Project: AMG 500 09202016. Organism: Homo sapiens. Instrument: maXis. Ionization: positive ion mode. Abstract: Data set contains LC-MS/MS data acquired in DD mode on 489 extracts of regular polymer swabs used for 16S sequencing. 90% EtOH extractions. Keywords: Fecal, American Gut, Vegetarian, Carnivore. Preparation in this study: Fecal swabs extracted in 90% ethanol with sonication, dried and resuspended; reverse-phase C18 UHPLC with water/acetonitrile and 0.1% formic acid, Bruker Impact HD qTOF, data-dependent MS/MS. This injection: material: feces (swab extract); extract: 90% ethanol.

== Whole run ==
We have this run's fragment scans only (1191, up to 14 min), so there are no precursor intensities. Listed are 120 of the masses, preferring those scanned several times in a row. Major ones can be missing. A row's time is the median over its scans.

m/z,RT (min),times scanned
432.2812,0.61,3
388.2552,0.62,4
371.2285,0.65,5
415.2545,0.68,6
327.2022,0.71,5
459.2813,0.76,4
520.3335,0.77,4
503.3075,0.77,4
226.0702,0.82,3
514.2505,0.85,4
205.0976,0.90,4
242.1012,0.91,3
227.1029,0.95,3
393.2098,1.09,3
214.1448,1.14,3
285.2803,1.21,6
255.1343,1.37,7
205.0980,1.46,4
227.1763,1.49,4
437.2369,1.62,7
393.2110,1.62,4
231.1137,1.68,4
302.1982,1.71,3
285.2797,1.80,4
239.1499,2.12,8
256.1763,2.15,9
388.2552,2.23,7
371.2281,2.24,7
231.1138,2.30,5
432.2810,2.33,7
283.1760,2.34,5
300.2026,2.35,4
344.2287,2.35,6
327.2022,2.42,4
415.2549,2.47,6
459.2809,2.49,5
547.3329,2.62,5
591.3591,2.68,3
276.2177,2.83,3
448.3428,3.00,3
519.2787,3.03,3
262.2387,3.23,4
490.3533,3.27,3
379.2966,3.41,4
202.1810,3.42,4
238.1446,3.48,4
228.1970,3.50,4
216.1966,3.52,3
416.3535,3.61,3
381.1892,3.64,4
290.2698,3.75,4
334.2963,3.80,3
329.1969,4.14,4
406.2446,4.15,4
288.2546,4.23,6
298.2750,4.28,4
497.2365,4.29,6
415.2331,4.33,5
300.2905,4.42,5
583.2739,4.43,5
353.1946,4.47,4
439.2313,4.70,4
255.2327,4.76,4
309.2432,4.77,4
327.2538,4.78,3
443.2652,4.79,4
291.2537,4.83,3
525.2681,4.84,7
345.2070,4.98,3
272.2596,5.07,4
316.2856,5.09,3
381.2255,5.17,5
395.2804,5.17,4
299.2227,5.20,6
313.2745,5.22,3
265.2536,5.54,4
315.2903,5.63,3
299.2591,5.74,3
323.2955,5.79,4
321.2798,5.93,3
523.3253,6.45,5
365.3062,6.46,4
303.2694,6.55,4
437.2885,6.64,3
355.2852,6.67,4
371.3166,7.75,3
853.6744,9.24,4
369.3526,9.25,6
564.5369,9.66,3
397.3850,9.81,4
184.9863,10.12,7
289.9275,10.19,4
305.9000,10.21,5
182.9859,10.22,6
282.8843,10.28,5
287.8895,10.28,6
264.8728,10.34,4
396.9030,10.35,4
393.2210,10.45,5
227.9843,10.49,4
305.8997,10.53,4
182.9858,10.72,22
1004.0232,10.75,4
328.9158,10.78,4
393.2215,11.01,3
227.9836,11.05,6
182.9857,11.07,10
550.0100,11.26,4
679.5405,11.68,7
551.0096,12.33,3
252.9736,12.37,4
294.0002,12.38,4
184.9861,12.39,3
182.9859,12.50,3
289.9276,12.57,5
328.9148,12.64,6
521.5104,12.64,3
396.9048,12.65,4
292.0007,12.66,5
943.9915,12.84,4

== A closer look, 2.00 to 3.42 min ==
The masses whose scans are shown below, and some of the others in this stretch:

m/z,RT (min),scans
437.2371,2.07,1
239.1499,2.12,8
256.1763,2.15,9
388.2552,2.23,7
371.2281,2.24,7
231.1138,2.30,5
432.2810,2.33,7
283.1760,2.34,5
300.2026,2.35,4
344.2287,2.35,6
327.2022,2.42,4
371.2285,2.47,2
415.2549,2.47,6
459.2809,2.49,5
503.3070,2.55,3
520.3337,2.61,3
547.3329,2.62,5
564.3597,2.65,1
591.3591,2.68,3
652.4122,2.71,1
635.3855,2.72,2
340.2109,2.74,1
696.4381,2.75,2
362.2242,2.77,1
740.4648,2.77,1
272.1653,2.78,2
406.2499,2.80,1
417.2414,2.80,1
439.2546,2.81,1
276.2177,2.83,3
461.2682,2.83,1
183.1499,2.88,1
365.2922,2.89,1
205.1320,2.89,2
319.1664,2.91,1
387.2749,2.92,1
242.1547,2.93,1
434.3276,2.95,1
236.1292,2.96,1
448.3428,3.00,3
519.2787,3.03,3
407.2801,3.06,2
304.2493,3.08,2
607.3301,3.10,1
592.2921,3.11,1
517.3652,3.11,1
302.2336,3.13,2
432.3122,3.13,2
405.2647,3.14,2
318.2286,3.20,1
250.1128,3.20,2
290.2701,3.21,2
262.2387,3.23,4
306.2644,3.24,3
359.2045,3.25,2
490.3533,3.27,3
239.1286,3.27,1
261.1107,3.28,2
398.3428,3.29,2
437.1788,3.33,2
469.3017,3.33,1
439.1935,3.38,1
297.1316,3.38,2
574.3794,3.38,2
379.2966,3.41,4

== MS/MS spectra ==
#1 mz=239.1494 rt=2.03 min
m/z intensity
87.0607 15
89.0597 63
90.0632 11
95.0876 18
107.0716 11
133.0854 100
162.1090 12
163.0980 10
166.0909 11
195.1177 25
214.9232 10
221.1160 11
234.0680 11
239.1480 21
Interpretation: Tentatively pentaethylene glycol, OCCOCCOCCOCCOCCO (C10H22O6, [M+H]+). (p = 0.61).
Chance of each structure for C10H22O6 [M+H]+: pentaethylene glycol, OCCOCCOCCOCCOCCO 61% | none of these 39%
Peak assignments: 239.1480 C10H23O6+ (precursor) | 133.0854 C6H13O3+ (loss of C4H10O3) | 89.0597 C4H9O2+ (loss of C6H14O4)

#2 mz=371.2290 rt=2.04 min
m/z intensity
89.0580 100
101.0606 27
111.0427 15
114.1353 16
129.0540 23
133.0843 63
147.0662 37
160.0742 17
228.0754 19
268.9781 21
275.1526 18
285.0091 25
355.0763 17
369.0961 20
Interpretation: Ion formula probably C16H35O9+. This scan alone may not settle the call. Some main peaks are unassigned, so the spectrum may be mixed.

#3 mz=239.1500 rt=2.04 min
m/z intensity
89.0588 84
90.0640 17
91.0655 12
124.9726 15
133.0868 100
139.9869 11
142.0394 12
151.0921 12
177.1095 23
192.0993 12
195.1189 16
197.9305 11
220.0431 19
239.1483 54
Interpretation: [M+H]+ of C10H22O6, probably pentaethylene glycol, OCCOCCOCCOCCOCCO. (p = 0.86). Class: Organooxygen compounds. This scan alone may not settle the call.
Chance of each structure for C10H22O6 [M+H]+: pentaethylene glycol, OCCOCCOCCOCCOCCO 86% | none of these 14%
Peak assignments: 239.1483 C10H23O6+ (precursor) | 133.0868 C6H13O3+ from *CCOCCOCCO | 89.0588 C4H9O2+ from *CCOCCO

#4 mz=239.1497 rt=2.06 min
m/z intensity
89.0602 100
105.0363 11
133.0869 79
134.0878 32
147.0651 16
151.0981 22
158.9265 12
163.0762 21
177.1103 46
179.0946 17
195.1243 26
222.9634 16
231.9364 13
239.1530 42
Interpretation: The ion is C10H23O6+. This scan alone may not settle the call.

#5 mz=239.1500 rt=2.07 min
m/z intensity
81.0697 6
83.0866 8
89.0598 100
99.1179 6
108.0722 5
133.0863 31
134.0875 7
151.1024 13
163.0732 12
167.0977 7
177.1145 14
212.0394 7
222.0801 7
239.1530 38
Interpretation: Ion formula probably C10H23O6+. (p = 0.55).
Chance of each structure for C10H22O6 [M+H]+: pentaethylene glycol, OCCOCCOCCOCCOCCO 44% | none of these 56%
Peak assignments: 133.0863 C6H13O3+ (loss of C4H10O3) | 99.1179 C7H15+ (loss of C3H8O6) | 89.0598 C4H9O2+ (loss of C6H14O4) | 83.0866 C6H11+ | 81.0697 C6H9+

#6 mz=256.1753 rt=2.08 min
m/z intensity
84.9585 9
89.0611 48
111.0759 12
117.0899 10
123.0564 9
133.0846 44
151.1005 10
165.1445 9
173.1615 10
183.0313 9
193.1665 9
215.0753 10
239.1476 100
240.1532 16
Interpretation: Elutes with scan 3, and the two masses fit one molecule, C10H22O6, as [M+H]+ there and [M+NH4]+ here. The ion is then C10H26NO6+.

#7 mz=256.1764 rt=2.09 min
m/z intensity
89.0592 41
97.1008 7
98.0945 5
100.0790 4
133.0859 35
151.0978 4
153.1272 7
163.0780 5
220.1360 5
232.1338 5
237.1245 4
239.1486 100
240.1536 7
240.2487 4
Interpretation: Comes out with scan 3, and the two masses fit one molecule, C10H22O6, as [M+H]+ there and [M+NH4]+ here. The ion is then C10H26NO6+.
Chance of each structure for C10H22O6 [M+NH4]+: pentaethylene glycol, OCCOCCOCCOCCOCCO 14% | none of these 86%
Peak assignments: 239.1486 C10H23O6+ (loss of NH3) | 133.0859 C6H13O3+ | 97.1008 C7H13+ | 89.0592 C4H9O2+

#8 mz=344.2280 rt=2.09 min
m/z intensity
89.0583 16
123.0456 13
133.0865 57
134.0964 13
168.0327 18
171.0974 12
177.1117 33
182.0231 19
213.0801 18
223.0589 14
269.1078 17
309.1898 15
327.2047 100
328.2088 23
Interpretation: Ion formula probably C14H34NO8+.

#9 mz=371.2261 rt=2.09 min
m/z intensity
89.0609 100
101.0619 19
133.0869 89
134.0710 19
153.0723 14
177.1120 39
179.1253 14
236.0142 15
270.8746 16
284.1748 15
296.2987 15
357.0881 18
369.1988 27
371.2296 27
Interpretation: Ion formula probably C20H35O4S+.

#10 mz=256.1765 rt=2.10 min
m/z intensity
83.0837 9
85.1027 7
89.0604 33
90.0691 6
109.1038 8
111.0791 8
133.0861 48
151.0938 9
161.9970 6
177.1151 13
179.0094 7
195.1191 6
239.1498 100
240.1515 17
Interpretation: Appears at about the same time as scan 3, and together they fit one molecule, C10H22O6, as [M+H]+ there and [M+NH4]+ here. The ion is then C10H26NO6+.
Chance of each structure for C10H22O6 [M+NH4]+: pentaethylene glycol, OCCOCCOCCOCCOCCO 14% | none of these 86%
Peak assignments: 239.1498 C10H23O6+ (loss of NH3) | 133.0861 C6H13O3+ | 89.0604 C4H9O2+

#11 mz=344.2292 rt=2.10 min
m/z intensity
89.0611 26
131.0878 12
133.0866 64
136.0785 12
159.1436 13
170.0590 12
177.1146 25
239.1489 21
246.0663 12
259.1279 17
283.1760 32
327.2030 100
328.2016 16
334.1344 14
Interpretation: Ion formula probably C14H34NO8+. (p = 0.88).
Peak assignments: 327.2030 C14H31O8+ (loss of NH3) | 283.1760 C12H27O7+ (loss of C2H7NO) | 239.1489 C10H23O6+ (loss of C4H11NO2) | 177.1146 C11H15NO+• | 133.0866 C6H13O3+

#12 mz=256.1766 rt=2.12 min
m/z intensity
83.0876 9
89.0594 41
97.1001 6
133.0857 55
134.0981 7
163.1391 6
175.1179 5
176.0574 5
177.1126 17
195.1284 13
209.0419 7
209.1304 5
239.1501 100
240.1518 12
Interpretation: Comes out with scan 3, and the two masses fit one molecule, C10H22O6, as [M+H]+ there and [M+NH4]+ here. That would make the ion C10H26NO6+.
Chance of each structure for C10H22O6 [M+NH4]+: pentaethylene glycol, OCCOCCOCCOCCOCCO 14% | none of these 86%
Peak assignments: 239.1501 C10H23O6+ (loss of NH3) | 177.1126 C8H17O4+ | 133.0857 C6H13O3+ | 89.0594 C4H9O2+

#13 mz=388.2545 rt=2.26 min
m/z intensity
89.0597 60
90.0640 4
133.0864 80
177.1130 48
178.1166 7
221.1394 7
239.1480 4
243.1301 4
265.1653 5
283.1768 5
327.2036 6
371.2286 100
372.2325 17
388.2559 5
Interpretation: [M+NH4]+ of C16H34O9, probably Octaethylene glycol, OCCOCCOCCOCCOCCOCCOCCOCCO. (p = 0.89). Class: Organooxygen compounds.
Chance of each structure for C16H34O9 [M+NH4]+: Octaethylene glycol, OCCOCCOCCOCCOCCOCCOCCOCCO 89% | none of these 11%
Peak assignments: 388.2559 C16H38NO9+ (precursor) | 371.2286 C16H35O9+ (loss of NH3) | 283.1768 C12H27O7+ from *OCCOCCOCCOCCOCCOCCO | 239.1480 C10H23O6+ from *OCCOCCOCCOCCOCCO | 177.1130 C8H17O4+ from *CCOCCOCCOCCO | 133.0864 C6H13O3+ from *CCOCCOCCO | 89.0597 C4H9O2+ from *CCOCCO

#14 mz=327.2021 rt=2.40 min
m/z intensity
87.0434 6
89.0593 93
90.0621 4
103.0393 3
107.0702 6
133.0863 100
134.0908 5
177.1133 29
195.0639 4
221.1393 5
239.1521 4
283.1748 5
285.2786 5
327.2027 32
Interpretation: heptaethylene glycol, OCCOCCOCCOCCOCCOCCOCCO or a close isomer (C14H30O8, [M+H]+). (p = 0.97). Class: Organooxygen compounds.
Chance of each structure for C14H30O8 [M+H]+: heptaethylene glycol, OCCOCCOCCOCCOCCOCCOCCO 48% | none of these 52%
Peak assignments: 327.2027 C14H31O8+ (precursor) | 283.1748 C12H27O7+ (loss of C2H4O) | 221.1393 C10H21O5+ (loss of C4H10O3) | 177.1133 C8H17O4+ (loss of C6H14O4) | 133.0863 C6H13O3+ (loss of C8H18O5) | 107.0702 C4H11O3+ | 89.0593 C4H9O2+ | 87.0434 C4H7O2+

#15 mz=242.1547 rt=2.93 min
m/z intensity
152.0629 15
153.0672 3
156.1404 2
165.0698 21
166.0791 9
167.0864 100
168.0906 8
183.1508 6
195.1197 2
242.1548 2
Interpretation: Tentative formulas, best first: C16H20NO+, score 0.92. Top candidate: [M+H]+ of C16H19NO. Under C16H20NO+: assigned product ions: 167.0864 C13H11+, 165.0698 C13H9+. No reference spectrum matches.

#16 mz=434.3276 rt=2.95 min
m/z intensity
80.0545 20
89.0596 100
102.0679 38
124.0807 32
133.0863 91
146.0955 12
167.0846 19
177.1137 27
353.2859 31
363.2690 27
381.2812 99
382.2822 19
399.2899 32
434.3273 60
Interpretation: The ion is C26H44NO4+. (p = 0.91).
Peak assignments: 434.3273 C26H44NO4+ (precursor) | 399.2899 C26H39O3+ (loss of H2O + NH3) | 363.2690 C26H35O+ | 353.2859 C25H37O+

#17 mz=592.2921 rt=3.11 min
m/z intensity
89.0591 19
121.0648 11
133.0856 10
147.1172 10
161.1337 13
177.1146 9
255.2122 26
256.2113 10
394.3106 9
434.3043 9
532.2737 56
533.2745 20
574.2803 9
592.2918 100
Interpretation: Likely formula C29H47NO8S ([M+Na]+, ion C29H47NNaO8S+). (p = 0.78).
Peak assignments: 592.2918 C29H47NNaO8S+ (precursor) | 574.2803 C29H45NNaO7S+ (loss of H2O) | 532.2737 C29H42NO6S+ | 434.3043 C27H41NNaO2+ (loss of C2H6O6S) | 255.2122 C19H27+ | 147.1172 C11H15+ | 121.0648 C8H9O+

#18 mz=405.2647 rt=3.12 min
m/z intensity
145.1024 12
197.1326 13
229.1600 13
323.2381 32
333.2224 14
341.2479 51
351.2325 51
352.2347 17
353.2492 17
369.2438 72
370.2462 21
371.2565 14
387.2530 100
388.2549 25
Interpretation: C24H36O5, [M+H]+: 3a-7,12-diketo-cholanic-acid or an isomer (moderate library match). CC(CCC(=O)O)C1CCC2C3C(=O)CC4CC(O)CCC4(C)C3CC(=O)C12C. Compound class: Lipids and lipid-like molecules > Steroids and steroid derivatives.
Peak assignments: 387.2530 C24H35O4+ (loss of H2O) | 369.2438 C24H33O3+ (loss of 2 H2O) | 351.2325 C24H31O2+ (loss of 3 H2O) | 341.2479 C23H33O2+ (loss of CH2O2 + H2O) | 333.2224 C24H29O+ | 323.2381 C23H31O+ | 197.1326 C15H17+

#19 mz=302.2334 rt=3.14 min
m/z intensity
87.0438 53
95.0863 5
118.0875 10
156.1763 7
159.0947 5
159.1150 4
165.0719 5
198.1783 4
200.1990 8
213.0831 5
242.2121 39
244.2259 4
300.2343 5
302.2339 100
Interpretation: The ion is C16H32NO4+. (p = 0.91).
Peak assignments: 302.2339 C16H32NO4+ (precursor) | 242.2121 C14H28NO2+ (loss of C2H4O2) | 95.0863 C7H11+ | 87.0438 C4H7O2+

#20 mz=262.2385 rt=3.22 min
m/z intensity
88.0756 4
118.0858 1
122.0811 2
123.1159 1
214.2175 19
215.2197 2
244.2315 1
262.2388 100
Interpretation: Likely formula C14H31NO3 ([M+H]+, ion C14H32NO3+). (p = 0.82).
Chance of each structure for C14H31NO3 [M+H]+: N,N-bis(2-hydroxyethyl)decan-1-amine oxide, CCCCCCCCCC[N+]([O-])(CCO)CCO 35% | none of these 65%
Peak assignments: 262.2388 C14H32NO3+ (precursor) | 214.2175 C13H28NO+ (loss of CH4O2) | 122.0811 C4H12NO3+ (loss of C10H20) | 88.0756 C4H10NO+ (loss of C10H22O2)

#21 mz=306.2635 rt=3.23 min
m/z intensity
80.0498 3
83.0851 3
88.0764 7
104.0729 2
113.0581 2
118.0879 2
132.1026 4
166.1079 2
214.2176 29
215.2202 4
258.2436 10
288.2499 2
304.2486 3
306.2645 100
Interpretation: Ion formula probably C16H36NO4+. This scan alone may not settle the call. (p = 0.72).
Peak assignments: 306.2645 C16H36NO4+ (precursor) | 258.2436 C15H32NO2+ (loss of CH4O2) | 214.2176 C13H28NO+ (loss of C3H8O3) | 166.1079 C6H16NO4+ (loss of C10H20) | 132.1026 C6H14NO2+ (loss of C10H22O2) | 88.0764 C4H10NO+ | 83.0851 C6H11+ | 80.0498 C5H6N+

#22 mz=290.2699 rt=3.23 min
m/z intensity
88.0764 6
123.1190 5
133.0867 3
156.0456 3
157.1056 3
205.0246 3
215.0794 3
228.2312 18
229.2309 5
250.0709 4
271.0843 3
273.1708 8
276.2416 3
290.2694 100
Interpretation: Ion formula probably C16H36NO3+.

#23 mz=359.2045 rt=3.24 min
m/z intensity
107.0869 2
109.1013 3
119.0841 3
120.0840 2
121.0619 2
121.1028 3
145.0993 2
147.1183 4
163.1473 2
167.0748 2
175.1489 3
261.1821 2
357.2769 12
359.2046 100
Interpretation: Ion formula probably C22H31O2S+.

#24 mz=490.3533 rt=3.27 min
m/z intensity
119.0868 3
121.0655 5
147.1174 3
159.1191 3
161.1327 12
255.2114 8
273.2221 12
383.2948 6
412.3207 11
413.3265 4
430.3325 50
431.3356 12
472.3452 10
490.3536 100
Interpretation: Likely formula C29H47NO5 ([M+H]+, ion C29H48NO5+). (p = 0.94). Class: Steroids and steroid derivatives.
Chance of each structure for C29H47NO5 [M+H]+: CC(=O)OC1CC(CO)CNC12OC1CC3C4CCC5CC(O)CCC5(C)C4CCC3(C)C1C2C (in silico) 15% | CC(=O)OC1CCC2(C)C(CCC3C2CCC2(C)C3CC3OC4(NCC(CO)CC4O)C(C)C32)C1 (in silico) 3% | none of these 82%
Peak assignments: 490.3536 C29H48NO5+ (precursor) | 430.3325 C27H44NO3+ (loss of C2H4O2) | 412.3207 C27H42NO2+ (loss of C2H6O3) | 383.2948 C26H39O2+ (loss of C3H9NO3) | 273.2221 C19H29O+ | 255.2114 C19H27+ | 161.1327 C12H17+ | 147.1174 C11H15+ | 121.0655 C8H9O+

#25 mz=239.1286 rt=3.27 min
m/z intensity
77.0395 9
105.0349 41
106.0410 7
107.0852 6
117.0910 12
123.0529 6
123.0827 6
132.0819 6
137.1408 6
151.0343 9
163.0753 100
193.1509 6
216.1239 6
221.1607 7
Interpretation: Likely formula C13H18O4 ([M+H]+, ion C13H19O4+). (p = 0.90). Class: Benzene and substituted derivatives.
Chance of each structure for C13H18O4 [M+H]+: 1-(2-hydroxypropoxy)propan-2-yl benzoate, CC(O)COCC(C)OC(=O)c1ccccc1 35% | 1-(1-hydroxypropan-2-yloxy)propan-2-yl benzoate, CC(CO)OCC(C)OC(=O)c1ccccc1 9% | none of these 56%
Peak assignments: 163.0753 C10H11O2+ (loss of C3H8O2) | 117.0910 C6H13O2+ (loss of C7H6O2) | 107.0852 C8H11+ (loss of C5H8O4) | 77.0395 C6H5+ (loss of C7H14O4)

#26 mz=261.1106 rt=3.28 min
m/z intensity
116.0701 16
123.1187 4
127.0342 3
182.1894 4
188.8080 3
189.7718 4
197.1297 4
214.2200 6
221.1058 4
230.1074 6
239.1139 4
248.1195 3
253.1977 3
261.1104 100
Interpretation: Appears at about the same time as scan 25, and the two masses fit one molecule, C13H18O4, as [M+H]+ there and [M+Na]+ here. The ion is then C13H18NaO4+.

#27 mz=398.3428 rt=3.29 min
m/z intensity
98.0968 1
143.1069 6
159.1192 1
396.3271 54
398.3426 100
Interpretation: The ion is C27H44NO+. This scan alone may not settle the call.

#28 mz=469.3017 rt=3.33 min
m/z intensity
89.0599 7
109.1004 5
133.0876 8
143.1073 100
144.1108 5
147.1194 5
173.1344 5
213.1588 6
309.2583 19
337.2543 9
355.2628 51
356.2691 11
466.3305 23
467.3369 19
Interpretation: Ion formula probably C22H45O10+. Some main peaks are unassigned, so the spectrum may be mixed.

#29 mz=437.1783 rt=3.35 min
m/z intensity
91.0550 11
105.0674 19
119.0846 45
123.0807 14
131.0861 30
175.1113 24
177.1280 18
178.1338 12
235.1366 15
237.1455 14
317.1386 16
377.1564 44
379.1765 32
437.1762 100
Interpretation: Likely formula C20H30O9 ([M+Na]+, ion C20H30NaO9+). (p = 0.92). Class: Carboxylic acids and derivatives. This scan alone may not settle the call.
Chance of each structure for C20H30O9 [M+Na]+: C=C(CCOC(C)=O)CC1CC(OC(C)=O)C(OC(C)=O)C(CCOC(C)=O)O1 10% | CC(=O)OC(C)CC(CC(CC1CC2CC(CC(=O)O2)O1)OC(C)=O)OC(C)=O (in silico) 8% | CC(=O)OC(C)CC(CC(CC1CC(OC(C)=O)C=CO1)OC(C)=O)OC(C)=O (in silico) 5% | C=CC(CC(COC(C)=O)OC(C)=O)OC(C=C)CC(COC(C)=O)OC(C)=O 3% | none of these 74%
Peak assignments: 437.1762 C20H30NaO9+ (precursor) | 379.1765 C20H27O7+ | 377.1564 C18H26NaO7+ (loss of C2H4O2) | 317.1386 C18H21O5+ | 237.1455 C12H22NaO3+ | 177.1280 C12H17O+ | 175.1113 C12H15O+ | 131.0861 C10H11+ | 123.0807 C8H11O+ | 91.0550 C7H7+

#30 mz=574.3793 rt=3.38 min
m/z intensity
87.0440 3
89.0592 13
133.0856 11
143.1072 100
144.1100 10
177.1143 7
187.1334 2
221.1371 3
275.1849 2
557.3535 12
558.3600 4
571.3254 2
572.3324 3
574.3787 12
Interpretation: [M+NH4]+ of C26H52O12, probably CCCCCC(=O)OCCOCCOCCOCCOCCOCCOCCOCCOCCOCCO. (p = 0.70). Class: Fatty Acyls.
Chance of each structure for C26H52O12 [M+NH4]+: CCCCCC(=O)OCCOCCOCCOCCOCCOCCOCCOCCOCCOCCO 70% | CCC(C)(C)C(=O)OCCOCCOCCOCCOCCOCCOCCOCCOCCOCCO 4% | none of these 26%
Peak assignments: 574.3787 C26H56NO12+ (precursor) | 557.3535 C26H53O12+ (loss of NH3) | 143.1072 C8H15O2+ from *CCOC(=O)CCCCC | 133.0856 C6H13O3+ from *CCOCCOCCO | 89.0592 C4H9O2+ from *CCOCCO

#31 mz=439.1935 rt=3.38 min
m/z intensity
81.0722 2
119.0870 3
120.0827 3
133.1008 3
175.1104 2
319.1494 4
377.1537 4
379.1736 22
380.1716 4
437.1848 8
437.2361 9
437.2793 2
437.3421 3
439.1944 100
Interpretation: Small ions: 133.1008 C10H13+. No formula scored well. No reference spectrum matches.

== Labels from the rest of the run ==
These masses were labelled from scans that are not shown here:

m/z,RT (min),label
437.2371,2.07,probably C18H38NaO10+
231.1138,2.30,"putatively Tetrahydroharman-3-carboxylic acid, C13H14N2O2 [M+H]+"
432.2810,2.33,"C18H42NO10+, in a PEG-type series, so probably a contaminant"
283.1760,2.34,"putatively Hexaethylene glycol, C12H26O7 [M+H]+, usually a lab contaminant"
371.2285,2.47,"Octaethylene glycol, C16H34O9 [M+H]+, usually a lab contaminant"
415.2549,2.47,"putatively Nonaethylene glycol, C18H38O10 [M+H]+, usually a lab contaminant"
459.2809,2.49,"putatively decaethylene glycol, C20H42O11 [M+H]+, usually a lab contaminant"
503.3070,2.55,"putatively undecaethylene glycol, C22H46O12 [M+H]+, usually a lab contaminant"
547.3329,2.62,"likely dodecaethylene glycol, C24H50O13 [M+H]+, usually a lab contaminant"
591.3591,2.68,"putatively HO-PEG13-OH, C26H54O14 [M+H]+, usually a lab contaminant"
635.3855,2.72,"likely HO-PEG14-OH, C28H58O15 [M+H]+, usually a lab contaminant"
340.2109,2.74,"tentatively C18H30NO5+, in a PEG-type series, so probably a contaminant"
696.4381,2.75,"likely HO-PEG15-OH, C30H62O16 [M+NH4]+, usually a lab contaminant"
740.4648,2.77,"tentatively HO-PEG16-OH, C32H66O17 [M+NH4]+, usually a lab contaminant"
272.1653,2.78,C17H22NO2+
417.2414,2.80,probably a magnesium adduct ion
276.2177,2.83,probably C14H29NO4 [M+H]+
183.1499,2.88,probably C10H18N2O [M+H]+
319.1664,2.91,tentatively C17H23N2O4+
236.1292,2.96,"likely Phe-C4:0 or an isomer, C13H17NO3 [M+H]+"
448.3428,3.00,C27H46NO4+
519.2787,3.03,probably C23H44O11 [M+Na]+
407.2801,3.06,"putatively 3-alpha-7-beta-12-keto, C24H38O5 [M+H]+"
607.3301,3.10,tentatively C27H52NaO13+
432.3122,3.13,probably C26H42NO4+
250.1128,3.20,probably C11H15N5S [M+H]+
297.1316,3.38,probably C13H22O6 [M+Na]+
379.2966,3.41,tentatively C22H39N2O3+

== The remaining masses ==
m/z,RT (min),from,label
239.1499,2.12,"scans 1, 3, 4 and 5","likely pentaethylene glycol, C10H22O6 [M+H]+, usually a lab contaminant"
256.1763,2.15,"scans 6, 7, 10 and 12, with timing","probably [M+NH4]+ of the molecule that gives 239.1499 (likely pentaethylene glycol), usually a lab contaminant"
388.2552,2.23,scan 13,"likely Octaethylene glycol, C16H34O9 [M+NH4]+, usually a lab contaminant"
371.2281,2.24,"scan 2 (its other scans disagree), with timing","probably [M+H]+ of the molecule that gives 388.2552 (likely Octaethylene glycol), usually a lab contaminant"
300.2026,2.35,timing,"probably [M+NH4]+ of the molecule that gives 283.1760 (putatively Hexaethylene glycol), usually a lab contaminant"
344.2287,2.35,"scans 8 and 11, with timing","probably [M+NH4]+ of the molecule that gives 327.2022 (heptaethylene glycol or an isomer), usually a lab contaminant"
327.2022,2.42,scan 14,"heptaethylene glycol or an isomer, C14H30O8 [M+H]+, usually a lab contaminant"
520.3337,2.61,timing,"probably [M+NH4]+ of the molecule that gives 503.3070 (putatively undecaethylene glycol), usually a lab contaminant"
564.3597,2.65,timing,"probably [M+NH4]+ of the molecule that gives 547.3329 (likely dodecaethylene glycol), usually a lab contaminant"
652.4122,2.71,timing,"probably [M+NH4]+ of the molecule that gives 635.3855 (likely HO-PEG14-OH), usually a lab contaminant"
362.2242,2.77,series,"likely a PEG-type polymer or detergent, in a series with steps of C2H4O"
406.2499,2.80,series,"likely a PEG-type polymer or detergent, in a series with steps of C2H4O"
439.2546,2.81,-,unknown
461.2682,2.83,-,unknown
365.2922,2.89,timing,probably [2M+H]+ of the molecule that gives 183.1499 (C10H18N2O)
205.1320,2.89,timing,probably [M+Na]+ of the molecule that gives 183.1499 (C10H18N2O)
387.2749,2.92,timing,probably [2M+Na]+ of the molecule that gives 183.1499 (C10H18N2O)
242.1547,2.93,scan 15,unknown
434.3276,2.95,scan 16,C26H44NO4+
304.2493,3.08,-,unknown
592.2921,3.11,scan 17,probably C29H47NO8S [M+Na]+
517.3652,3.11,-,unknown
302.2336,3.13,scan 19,C16H32NO4+
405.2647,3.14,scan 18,"tentatively 3a-7,12-diketo-cholanic-acid or an isomer, C24H36O5 [M+H]+"
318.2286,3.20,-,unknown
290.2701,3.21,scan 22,tentatively C16H36NO3+
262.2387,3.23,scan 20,probably C14H31NO3 [M+H]+
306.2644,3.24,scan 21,tentatively C16H36NO4+
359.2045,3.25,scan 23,tentatively C22H31O2S+
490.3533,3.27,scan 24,probably C29H47NO5 [M+H]+
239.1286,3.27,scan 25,probably C13H18O4 [M+H]+
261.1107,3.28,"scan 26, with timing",probably [M+Na]+ of the molecule that gives 239.1286 (C13H18O4)
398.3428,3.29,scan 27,probably C27H44NO+
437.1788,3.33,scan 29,probably C20H30O9 [M+Na]+
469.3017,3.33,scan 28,tentatively C22H45O10+ (the spectrum may be mixed)
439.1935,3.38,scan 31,unknown
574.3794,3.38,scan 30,"likely CCCCCC(=O)OCCOCCOCCOCCOCCOCCOCCOCCOCCOCCO, C26H52O12 [M+NH4]+, usually a lab contaminant"

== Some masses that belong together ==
- At 2.12 min, 2 masses probably come from one molecule, likely pentaethylene glycol (C10H22O6), usually a lab contaminant: 239.1499 [M+H]+ and 256.1763 [M+NH4]+.
- At 2.23 min, 2 masses probably come from one molecule, likely Octaethylene glycol (C16H34O9), usually a lab contaminant: 388.2552 [M+NH4]+ and 371.2281 [M+H]+.
- At 2.34 min, 2 masses probably come from one molecule, putatively Hexaethylene glycol (C12H26O7), usually a lab contaminant: 283.1760 [M+H]+ and 300.2026 [M+NH4]+.
- At 2.42 min, 2 masses probably come from one molecule, heptaethylene glycol or an isomer (C14H30O8), usually a lab contaminant: 327.2022 [M+H]+ and 344.2287 [M+NH4]+.
- At 2.55 min, 2 masses probably come from one molecule, putatively undecaethylene glycol (C22H46O12), usually a lab contaminant: 503.3070 [M+H]+ and 520.3337 [M+NH4]+.
- At 2.62 min, 2 masses probably come from one molecule, likely dodecaethylene glycol (C24H50O13), usually a lab contaminant: 547.3329 [M+H]+ and 564.3597 [M+NH4]+.
- At 2.72 min, 2 masses probably come from one molecule, likely HO-PEG14-OH (C28H58O15), usually a lab contaminant: 635.3855 [M+H]+ and 652.4122 [M+NH4]+.
- At 2.88 min, 4 masses probably come from one molecule, C10H18N2O: 183.1499 [M+H]+, 205.1320 [M+Na]+, 365.2922 [2M+H]+ and 387.2749 [2M+Na]+.
- At 3.27 min, 2 masses probably come from one molecule, C13H18O4: 239.1286 [M+H]+ and 261.1107 [M+Na]+.